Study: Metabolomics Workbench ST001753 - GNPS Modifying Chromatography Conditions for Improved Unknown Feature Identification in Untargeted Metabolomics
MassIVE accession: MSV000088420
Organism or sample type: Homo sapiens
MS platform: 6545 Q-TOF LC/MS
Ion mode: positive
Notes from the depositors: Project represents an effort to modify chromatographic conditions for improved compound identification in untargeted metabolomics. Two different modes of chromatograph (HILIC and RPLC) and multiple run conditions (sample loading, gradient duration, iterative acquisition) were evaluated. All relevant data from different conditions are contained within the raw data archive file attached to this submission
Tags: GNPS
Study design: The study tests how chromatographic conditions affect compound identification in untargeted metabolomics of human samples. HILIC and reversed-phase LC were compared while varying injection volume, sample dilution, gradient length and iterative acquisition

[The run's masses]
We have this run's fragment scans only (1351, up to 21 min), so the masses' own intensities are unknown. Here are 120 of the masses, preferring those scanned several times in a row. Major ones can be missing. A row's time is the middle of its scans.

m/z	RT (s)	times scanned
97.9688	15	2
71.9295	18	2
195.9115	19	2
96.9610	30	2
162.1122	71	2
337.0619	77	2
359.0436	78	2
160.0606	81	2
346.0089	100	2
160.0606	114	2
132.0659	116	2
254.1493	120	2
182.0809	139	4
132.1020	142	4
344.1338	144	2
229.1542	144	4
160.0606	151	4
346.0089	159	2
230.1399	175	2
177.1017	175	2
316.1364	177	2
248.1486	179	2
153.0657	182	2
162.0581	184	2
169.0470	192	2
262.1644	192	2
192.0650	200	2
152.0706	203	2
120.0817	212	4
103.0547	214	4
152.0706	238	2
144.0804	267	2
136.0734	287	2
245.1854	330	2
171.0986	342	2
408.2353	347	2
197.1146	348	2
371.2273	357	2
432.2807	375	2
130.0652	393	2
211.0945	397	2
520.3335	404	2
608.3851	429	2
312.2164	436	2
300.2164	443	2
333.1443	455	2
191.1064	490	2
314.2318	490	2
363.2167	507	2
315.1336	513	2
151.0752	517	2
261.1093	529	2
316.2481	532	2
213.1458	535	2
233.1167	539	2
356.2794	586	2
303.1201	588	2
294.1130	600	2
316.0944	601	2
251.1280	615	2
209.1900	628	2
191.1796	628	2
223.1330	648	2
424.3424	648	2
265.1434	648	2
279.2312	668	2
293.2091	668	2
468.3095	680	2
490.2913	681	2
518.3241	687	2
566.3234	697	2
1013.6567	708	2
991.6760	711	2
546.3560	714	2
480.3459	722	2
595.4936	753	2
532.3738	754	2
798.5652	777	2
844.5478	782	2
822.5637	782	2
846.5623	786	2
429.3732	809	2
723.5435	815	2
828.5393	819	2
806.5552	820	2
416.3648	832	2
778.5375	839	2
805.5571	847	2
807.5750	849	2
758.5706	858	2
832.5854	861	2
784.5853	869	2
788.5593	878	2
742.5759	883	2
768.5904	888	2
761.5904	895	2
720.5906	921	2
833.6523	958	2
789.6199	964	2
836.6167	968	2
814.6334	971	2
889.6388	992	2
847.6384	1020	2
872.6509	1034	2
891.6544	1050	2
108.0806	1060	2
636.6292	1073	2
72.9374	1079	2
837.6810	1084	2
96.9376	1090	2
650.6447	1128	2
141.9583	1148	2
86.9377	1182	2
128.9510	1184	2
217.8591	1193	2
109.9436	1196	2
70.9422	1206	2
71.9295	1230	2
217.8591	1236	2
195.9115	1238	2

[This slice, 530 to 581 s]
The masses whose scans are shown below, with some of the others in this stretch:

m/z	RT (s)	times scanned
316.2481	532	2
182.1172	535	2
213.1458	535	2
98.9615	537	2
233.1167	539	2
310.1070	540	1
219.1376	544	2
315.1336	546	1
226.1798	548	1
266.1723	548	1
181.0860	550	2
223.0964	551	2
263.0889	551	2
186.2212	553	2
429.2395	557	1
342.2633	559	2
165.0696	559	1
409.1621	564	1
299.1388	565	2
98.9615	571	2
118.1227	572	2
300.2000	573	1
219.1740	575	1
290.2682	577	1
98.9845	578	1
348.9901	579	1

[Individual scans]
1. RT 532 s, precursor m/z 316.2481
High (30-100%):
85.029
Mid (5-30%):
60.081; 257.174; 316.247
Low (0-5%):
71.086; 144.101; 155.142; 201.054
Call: C17H33NO4, seen as [M+H]+: CAR 10:0.
Assigned peaks:
- 60.081 C3H10N+
- 71.086 C5H11+
- 85.029 C4H5O2+
- 144.101 C7H14NO2+
- 155.142 C10H19O+
- 257.174 C14H25O4+ loss of C3H9N
- 316.247 precursor

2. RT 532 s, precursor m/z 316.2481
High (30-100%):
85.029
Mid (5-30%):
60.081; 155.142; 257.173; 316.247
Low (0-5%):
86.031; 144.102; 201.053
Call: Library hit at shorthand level: CAR 10:0 | C17H33NO4 | [M+H]+.
Assigned peaks:
- 60.081 C3H10N+
- 85.029 C4H5O2+
- 144.102 C7H14NO2+
- 155.142 C10H19O+
- 257.173 C14H25O4+ loss of C3H9N
- 316.247 precursor

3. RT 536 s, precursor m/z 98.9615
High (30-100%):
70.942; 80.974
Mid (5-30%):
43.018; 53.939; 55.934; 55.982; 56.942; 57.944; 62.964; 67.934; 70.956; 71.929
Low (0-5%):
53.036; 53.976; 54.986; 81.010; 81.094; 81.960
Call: Likely inorganic or metal-containing ion.

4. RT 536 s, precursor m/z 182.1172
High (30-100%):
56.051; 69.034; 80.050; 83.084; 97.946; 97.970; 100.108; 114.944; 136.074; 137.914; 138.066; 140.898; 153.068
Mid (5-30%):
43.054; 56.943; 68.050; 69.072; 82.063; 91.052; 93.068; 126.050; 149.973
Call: Tentative composition C10H16NO2+. Much of the strong signal is not assigned to this ion.

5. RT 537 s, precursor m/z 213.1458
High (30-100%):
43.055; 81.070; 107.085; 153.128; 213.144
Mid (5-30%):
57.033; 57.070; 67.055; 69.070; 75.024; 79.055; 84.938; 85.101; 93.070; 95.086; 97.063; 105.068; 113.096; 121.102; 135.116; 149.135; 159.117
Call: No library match. Formula: undetermined. Small ions: 85.101 C6H13+, 57.070 C4H9+, 43.055 C3H7+.

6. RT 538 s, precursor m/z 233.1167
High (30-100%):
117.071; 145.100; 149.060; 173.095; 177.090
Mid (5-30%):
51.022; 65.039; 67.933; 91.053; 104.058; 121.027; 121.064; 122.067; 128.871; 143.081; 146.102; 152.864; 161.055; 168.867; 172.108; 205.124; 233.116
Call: The ion is C14H17O3+.
Assigned peaks:
- 51.022 C4H3+
- 65.039 C5H5+
- 91.053 C7H7+
- 121.027 C7H5O2+
- 121.064 C8H9O+
- 149.060 C9H9O2+ loss of C5H8O
- 173.095 C12H13O+ loss of C2H4O2
- 177.090 C11H13O2+ loss of C3H4O
- 233.116 precursor

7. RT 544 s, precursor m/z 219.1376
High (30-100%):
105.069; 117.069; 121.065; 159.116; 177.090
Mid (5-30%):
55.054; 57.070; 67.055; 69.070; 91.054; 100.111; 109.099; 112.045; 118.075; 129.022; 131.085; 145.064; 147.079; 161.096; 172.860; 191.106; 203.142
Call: The ion is C14H19O2+.
Assigned peaks:
- 55.054 C4H7+
- 57.070 C4H9+
- 67.055 C5H7+
- 69.070 C5H9+
- 91.054 C7H7+
- 105.069 C8H9+
- 117.069 C9H9+
- 121.065 C8H9O+ loss of C6H10O
- 131.085 C10H11+ loss of C4H8O2
- 145.064 C10H9O+ loss of C4H10O
- 159.116 C12H15+ loss of C2H4O2
- 161.096 C11H13O+ loss of C3H6O
- 177.090 C11H13O2+ loss of C3H6
- 191.106 C12H15O2+ loss of C2H4

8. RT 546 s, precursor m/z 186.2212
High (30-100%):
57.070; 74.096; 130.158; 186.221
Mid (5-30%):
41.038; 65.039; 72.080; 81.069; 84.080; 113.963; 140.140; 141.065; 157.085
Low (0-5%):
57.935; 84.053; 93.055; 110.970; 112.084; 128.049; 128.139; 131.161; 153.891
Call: The ion is C12H28N+. Likely class: Organonitrogen compounds.
Assigned peaks:
- 41.038 C3H5+
- 57.070 C4H9+
- 72.080 C4H10N+
- 74.096 C4H12N+
- 130.158 C8H20N+ loss of C4H8
- 186.221 precursor

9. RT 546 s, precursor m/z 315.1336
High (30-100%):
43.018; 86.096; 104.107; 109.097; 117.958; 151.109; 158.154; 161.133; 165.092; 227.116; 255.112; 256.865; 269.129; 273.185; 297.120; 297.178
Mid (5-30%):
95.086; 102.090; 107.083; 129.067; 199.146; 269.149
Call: Likely formula C17H18N2O4 ([M+H]+, ion C17H19N2O4+).

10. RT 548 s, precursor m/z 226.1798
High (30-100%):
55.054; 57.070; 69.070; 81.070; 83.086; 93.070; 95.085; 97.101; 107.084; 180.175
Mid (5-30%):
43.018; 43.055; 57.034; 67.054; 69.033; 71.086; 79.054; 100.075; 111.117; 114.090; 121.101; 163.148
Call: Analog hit: FA 13:1;O2 | [M+H-H2O]+ | delta -0.9840 | +HN -O. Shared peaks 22, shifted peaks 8. Ion formula C13H24NO2+. Reads as O replaced by NH (such as acid to amide). The formula is firmer than the structure.
Assigned peaks:
- 55.054 C4H7+
- 57.034 C3H5O+
- 57.070 C4H9+
- 67.054 C5H7+
- 69.070 C5H9+
- 71.086 C5H11+
- 79.054 C6H7+
- 81.070 C6H9+
- 83.086 C6H11+
- 93.070 C7H9+
- 95.085 C7H11+
- 97.101 C7H13+
- 100.075 C5H10NO+
- 107.084 C8H11+
- 111.117 C8H15+
- 114.090 C6H12NO+
- 121.101 C9H13+
- 163.148 C12H19+ loss of CH5NO2
- 180.175 C12H22N+ loss of CH2O2

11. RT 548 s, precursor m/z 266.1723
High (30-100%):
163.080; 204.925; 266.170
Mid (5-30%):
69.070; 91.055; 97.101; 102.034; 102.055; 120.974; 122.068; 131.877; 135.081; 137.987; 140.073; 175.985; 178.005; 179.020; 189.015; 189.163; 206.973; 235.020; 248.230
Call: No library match. Formula: undetermined. Small ions: 102.055 C4H8NO2+, 97.101 C7H13+, 69.070 C5H9+.

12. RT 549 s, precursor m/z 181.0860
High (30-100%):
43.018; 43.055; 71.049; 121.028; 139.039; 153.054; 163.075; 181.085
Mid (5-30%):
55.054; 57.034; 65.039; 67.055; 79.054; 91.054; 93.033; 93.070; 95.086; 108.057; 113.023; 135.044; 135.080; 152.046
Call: The ion is C10H13O3+. May be an in-source fragment.
Assigned peaks:
- 43.018 C2H3O+
- 43.055 C3H7+
- 55.054 C4H7+
- 57.034 C3H5O+
- 65.039 C5H5+
- 67.055 C5H7+
- 71.049 C4H7O+
- 79.054 C6H7+
- 91.054 C7H7+ loss of C3H6O3
- 93.033 C6H5O+ loss of C4H8O2
- 93.070 C7H9+ loss of C3H4O3
- 95.086 C7H11+ loss of C3H2O3
- 108.057 C7H8O+•
- 113.023 C5H5O3+ loss of C5H8
- 121.028 C7H5O2+ loss of C3H8O
- 135.044 C8H7O2+ loss of C2H6O
- 135.080 C9H11O+ loss of CH2O2
- 139.039 C7H7O3+ loss of C3H6
- 152.046 C8H8O3+•
- 153.054 C8H9O3+ loss of C2H4
- 163.075 C10H11O2+ loss of H2O
- 181.085 precursor

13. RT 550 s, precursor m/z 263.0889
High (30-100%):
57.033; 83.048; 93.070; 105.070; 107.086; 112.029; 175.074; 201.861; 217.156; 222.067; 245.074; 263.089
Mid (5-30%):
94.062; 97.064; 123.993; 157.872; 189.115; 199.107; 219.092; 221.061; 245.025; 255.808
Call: Tentative composition C12H16NaO5+.

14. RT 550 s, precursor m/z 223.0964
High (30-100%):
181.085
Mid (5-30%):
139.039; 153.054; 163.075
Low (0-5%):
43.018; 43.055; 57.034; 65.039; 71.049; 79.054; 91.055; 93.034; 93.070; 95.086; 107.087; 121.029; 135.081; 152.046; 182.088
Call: The ion is C12H15O4+. Likely class: Fatty Acyls.
Assigned peaks:
- 71.049 C4H7O+
- 139.039 C7H7O3+ loss of C5H8O
- 153.054 C8H9O3+ loss of C4H6O
- 163.075 C10H11O2+ loss of C2H4O2
- 181.085 C10H13O3+ loss of C2H2O

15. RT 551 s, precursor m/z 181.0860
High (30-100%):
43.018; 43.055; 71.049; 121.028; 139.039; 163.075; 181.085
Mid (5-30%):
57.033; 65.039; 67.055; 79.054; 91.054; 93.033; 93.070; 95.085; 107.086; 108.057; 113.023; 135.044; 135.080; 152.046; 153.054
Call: The ion is C10H13O3+. May be an in-source fragment.
Assigned peaks:
- 43.018 C2H3O+
- 43.055 C3H7+
- 57.033 C3H5O+
- 65.039 C5H5+
- 67.055 C5H7+
- 71.049 C4H7O+
- 79.054 C6H7+
- 91.054 C7H7+ loss of C3H6O3
- 93.033 C6H5O+ loss of C4H8O2
- 93.070 C7H9+ loss of C3H4O3
- 95.085 C7H11+ loss of C3H2O3
- 107.086 C8H11+ loss of C2H2O3
- 113.023 C5H5O3+ loss of C5H8
- 121.028 C7H5O2+ loss of C3H8O
- 135.044 C8H7O2+ loss of C2H6O
- 135.080 C9H11O+ loss of CH2O2
- 139.039 C7H7O3+ loss of C3H6
- 152.046 C8H8O3+•
- 153.054 C8H9O3+ loss of C2H4
- 163.075 C10H11O2+ loss of H2O
- 181.085 precursor

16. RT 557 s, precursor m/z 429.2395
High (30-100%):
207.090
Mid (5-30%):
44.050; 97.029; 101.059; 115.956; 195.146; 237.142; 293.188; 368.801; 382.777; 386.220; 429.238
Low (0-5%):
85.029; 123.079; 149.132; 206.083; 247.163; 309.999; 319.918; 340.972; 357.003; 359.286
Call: The ion is C25H29N6O+.

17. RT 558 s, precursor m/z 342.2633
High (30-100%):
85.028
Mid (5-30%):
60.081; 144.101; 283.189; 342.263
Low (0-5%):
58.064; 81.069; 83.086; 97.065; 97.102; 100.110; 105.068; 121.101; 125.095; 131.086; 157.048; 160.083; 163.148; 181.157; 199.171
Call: [M+H]+ of CAR 12:1, C19H35NO4 (rule-based lipid annotation).
Assigned peaks:
- 60.081 C3H10N+
- 85.028 C4H5O2+
- 144.101 C7H14NO2+
- 163.148 C12H19+
- 283.189 C16H27O4+ loss of C3H9N
- 342.263 precursor

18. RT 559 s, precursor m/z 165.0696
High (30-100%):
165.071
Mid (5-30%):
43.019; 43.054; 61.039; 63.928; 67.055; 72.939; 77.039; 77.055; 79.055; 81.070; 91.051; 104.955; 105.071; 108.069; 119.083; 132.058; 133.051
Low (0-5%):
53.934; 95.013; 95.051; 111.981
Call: Tentative composition C13H9+.

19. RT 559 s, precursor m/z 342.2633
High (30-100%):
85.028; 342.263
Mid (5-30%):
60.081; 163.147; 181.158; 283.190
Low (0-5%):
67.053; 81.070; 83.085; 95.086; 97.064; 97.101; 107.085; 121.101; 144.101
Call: Lipid: CAR 12:1 (C19H35NO4, [M+H]+).
Assigned peaks:
- 60.081 C3H10N+
- 85.028 C4H5O2+
- 163.147 C12H19+
- 181.158 C12H21O+
- 283.190 C16H27O4+ loss of C3H9N
- 342.263 precursor

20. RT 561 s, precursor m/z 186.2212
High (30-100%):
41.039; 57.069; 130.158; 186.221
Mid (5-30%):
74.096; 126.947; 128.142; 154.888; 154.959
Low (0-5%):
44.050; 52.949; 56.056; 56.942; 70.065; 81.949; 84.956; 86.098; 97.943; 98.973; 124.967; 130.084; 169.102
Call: Tentative composition C12H28N+. This spectrum alone may not be enough to confirm it.
Assigned peaks:
- 41.039 C3H5+
- 57.069 C4H9+
- 74.096 C4H12N+
- 130.158 C8H20N+ loss of C4H8
- 186.221 precursor

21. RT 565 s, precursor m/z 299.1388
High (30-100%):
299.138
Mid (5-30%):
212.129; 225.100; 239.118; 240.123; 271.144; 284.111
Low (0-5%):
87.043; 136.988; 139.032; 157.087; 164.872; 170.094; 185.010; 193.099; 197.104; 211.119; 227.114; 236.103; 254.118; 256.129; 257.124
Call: Likely formula C17H18N2O3 ([M+H]+, ion C17H19N2O3+).

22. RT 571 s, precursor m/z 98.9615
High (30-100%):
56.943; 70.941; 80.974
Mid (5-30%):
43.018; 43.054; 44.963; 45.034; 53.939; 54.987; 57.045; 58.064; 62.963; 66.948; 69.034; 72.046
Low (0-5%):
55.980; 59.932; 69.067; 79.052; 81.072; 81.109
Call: Likely inorganic or metal-containing ion.

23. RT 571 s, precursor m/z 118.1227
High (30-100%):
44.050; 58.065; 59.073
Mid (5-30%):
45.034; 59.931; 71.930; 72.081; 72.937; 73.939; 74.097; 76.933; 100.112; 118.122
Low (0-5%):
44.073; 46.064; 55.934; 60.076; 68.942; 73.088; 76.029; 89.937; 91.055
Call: [M+H]+ of C6H15NO; a weak lead is N,N-Diethylethanolamine, CCN(CC)CCO or something close to it. Likely class: Organonitrogen compounds.
Chance of each structure for C6H15NO [M+H]+:
- 0.40 N,N-Diethylethanolamine, CCN(CC)CCO
- 0.60 not listed
Assigned peaks:
- 44.050 C2H6N+ loss of C4H10O
- 45.034 C2H5O+ loss of C4H11N
- 58.065 C3H8N+ loss of C3H8O
- 72.081 C4H10N+ loss of C2H6O
- 74.097 C4H12N+ loss of C2H4O
- 100.112 C6H14N+ loss of H2O
- 118.122 precursor

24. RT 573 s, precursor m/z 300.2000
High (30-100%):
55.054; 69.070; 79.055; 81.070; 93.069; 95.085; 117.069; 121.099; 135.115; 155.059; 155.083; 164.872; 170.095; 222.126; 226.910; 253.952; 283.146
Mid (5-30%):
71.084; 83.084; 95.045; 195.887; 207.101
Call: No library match. Formula: undetermined. Small ions: 95.085 C7H11+, 93.069 C7H9+, 81.070 C6H9+, 69.070 C5H9+, 55.054 C4H7+.

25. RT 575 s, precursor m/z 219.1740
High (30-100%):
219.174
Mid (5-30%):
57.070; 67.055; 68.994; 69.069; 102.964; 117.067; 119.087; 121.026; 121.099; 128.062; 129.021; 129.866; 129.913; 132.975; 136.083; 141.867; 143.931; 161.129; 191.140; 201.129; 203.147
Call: Tentative composition C15H23O+. Much of the strong signal is not assigned to this ion.

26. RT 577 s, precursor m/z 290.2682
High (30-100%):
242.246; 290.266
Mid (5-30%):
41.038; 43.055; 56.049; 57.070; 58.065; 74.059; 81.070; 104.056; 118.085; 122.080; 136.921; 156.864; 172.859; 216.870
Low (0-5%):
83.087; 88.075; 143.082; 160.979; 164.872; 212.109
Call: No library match. Candidate ion formulas, none certain: C16H36NO3+, score 0.45. Small ions: 81.070 C6H9+, 74.059 C3H8NO+, 58.065 C3H8N+, 57.070 C4H9+, 56.049 C3H6N+, 41.038 C3H5+.

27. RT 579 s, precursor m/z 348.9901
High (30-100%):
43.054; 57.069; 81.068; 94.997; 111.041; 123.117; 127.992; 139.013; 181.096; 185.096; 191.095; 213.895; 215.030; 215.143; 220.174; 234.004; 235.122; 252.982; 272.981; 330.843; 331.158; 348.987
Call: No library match. Formula: undetermined. Small ions: 57.069 C4H9+, 43.054 C3H7+.

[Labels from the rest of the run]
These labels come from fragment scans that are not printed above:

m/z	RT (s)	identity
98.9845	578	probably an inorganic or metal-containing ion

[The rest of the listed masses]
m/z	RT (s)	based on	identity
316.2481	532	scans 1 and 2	putatively CAR 10:0, C17H33NO4 [M+H]+
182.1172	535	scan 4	tentatively C10H16NO2+ (the spectrum may be mixed)
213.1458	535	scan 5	unknown
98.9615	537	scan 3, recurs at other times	probably an inorganic or metal-containing ion (perhaps background, or a peak's tail)
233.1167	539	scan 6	C14H17O3+
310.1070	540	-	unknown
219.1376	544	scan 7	C14H19O2+
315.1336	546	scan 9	probably C17H18N2O4 [M+H]+
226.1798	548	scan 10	C13H24NO2+
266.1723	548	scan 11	unknown
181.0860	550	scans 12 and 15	C10H13O3+
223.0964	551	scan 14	C12H15O4+
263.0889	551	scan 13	tentatively C12H16NaO5+
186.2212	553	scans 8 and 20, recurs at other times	C12H28N+ (perhaps background, or a peak's tail)
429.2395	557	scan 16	probably C25H29N6O+
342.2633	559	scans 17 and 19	CAR 12:1, C19H35NO4 [M+H]+
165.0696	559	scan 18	tentatively C13H9+
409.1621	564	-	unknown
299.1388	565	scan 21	probably C17H18N2O3 [M+H]+
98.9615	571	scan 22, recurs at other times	probably an inorganic or metal-containing ion (perhaps background, or a peak's tail)
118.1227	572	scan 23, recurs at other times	tentatively N,N-Diethylethanolamine or an isomer, C6H15NO [M+H]+, usually a lab contaminant (perhaps background, or a peak's tail)
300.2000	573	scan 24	unknown
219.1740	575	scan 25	tentatively C15H23O+ (the spectrum may be mixed)
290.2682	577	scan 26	unknown
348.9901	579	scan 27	unknown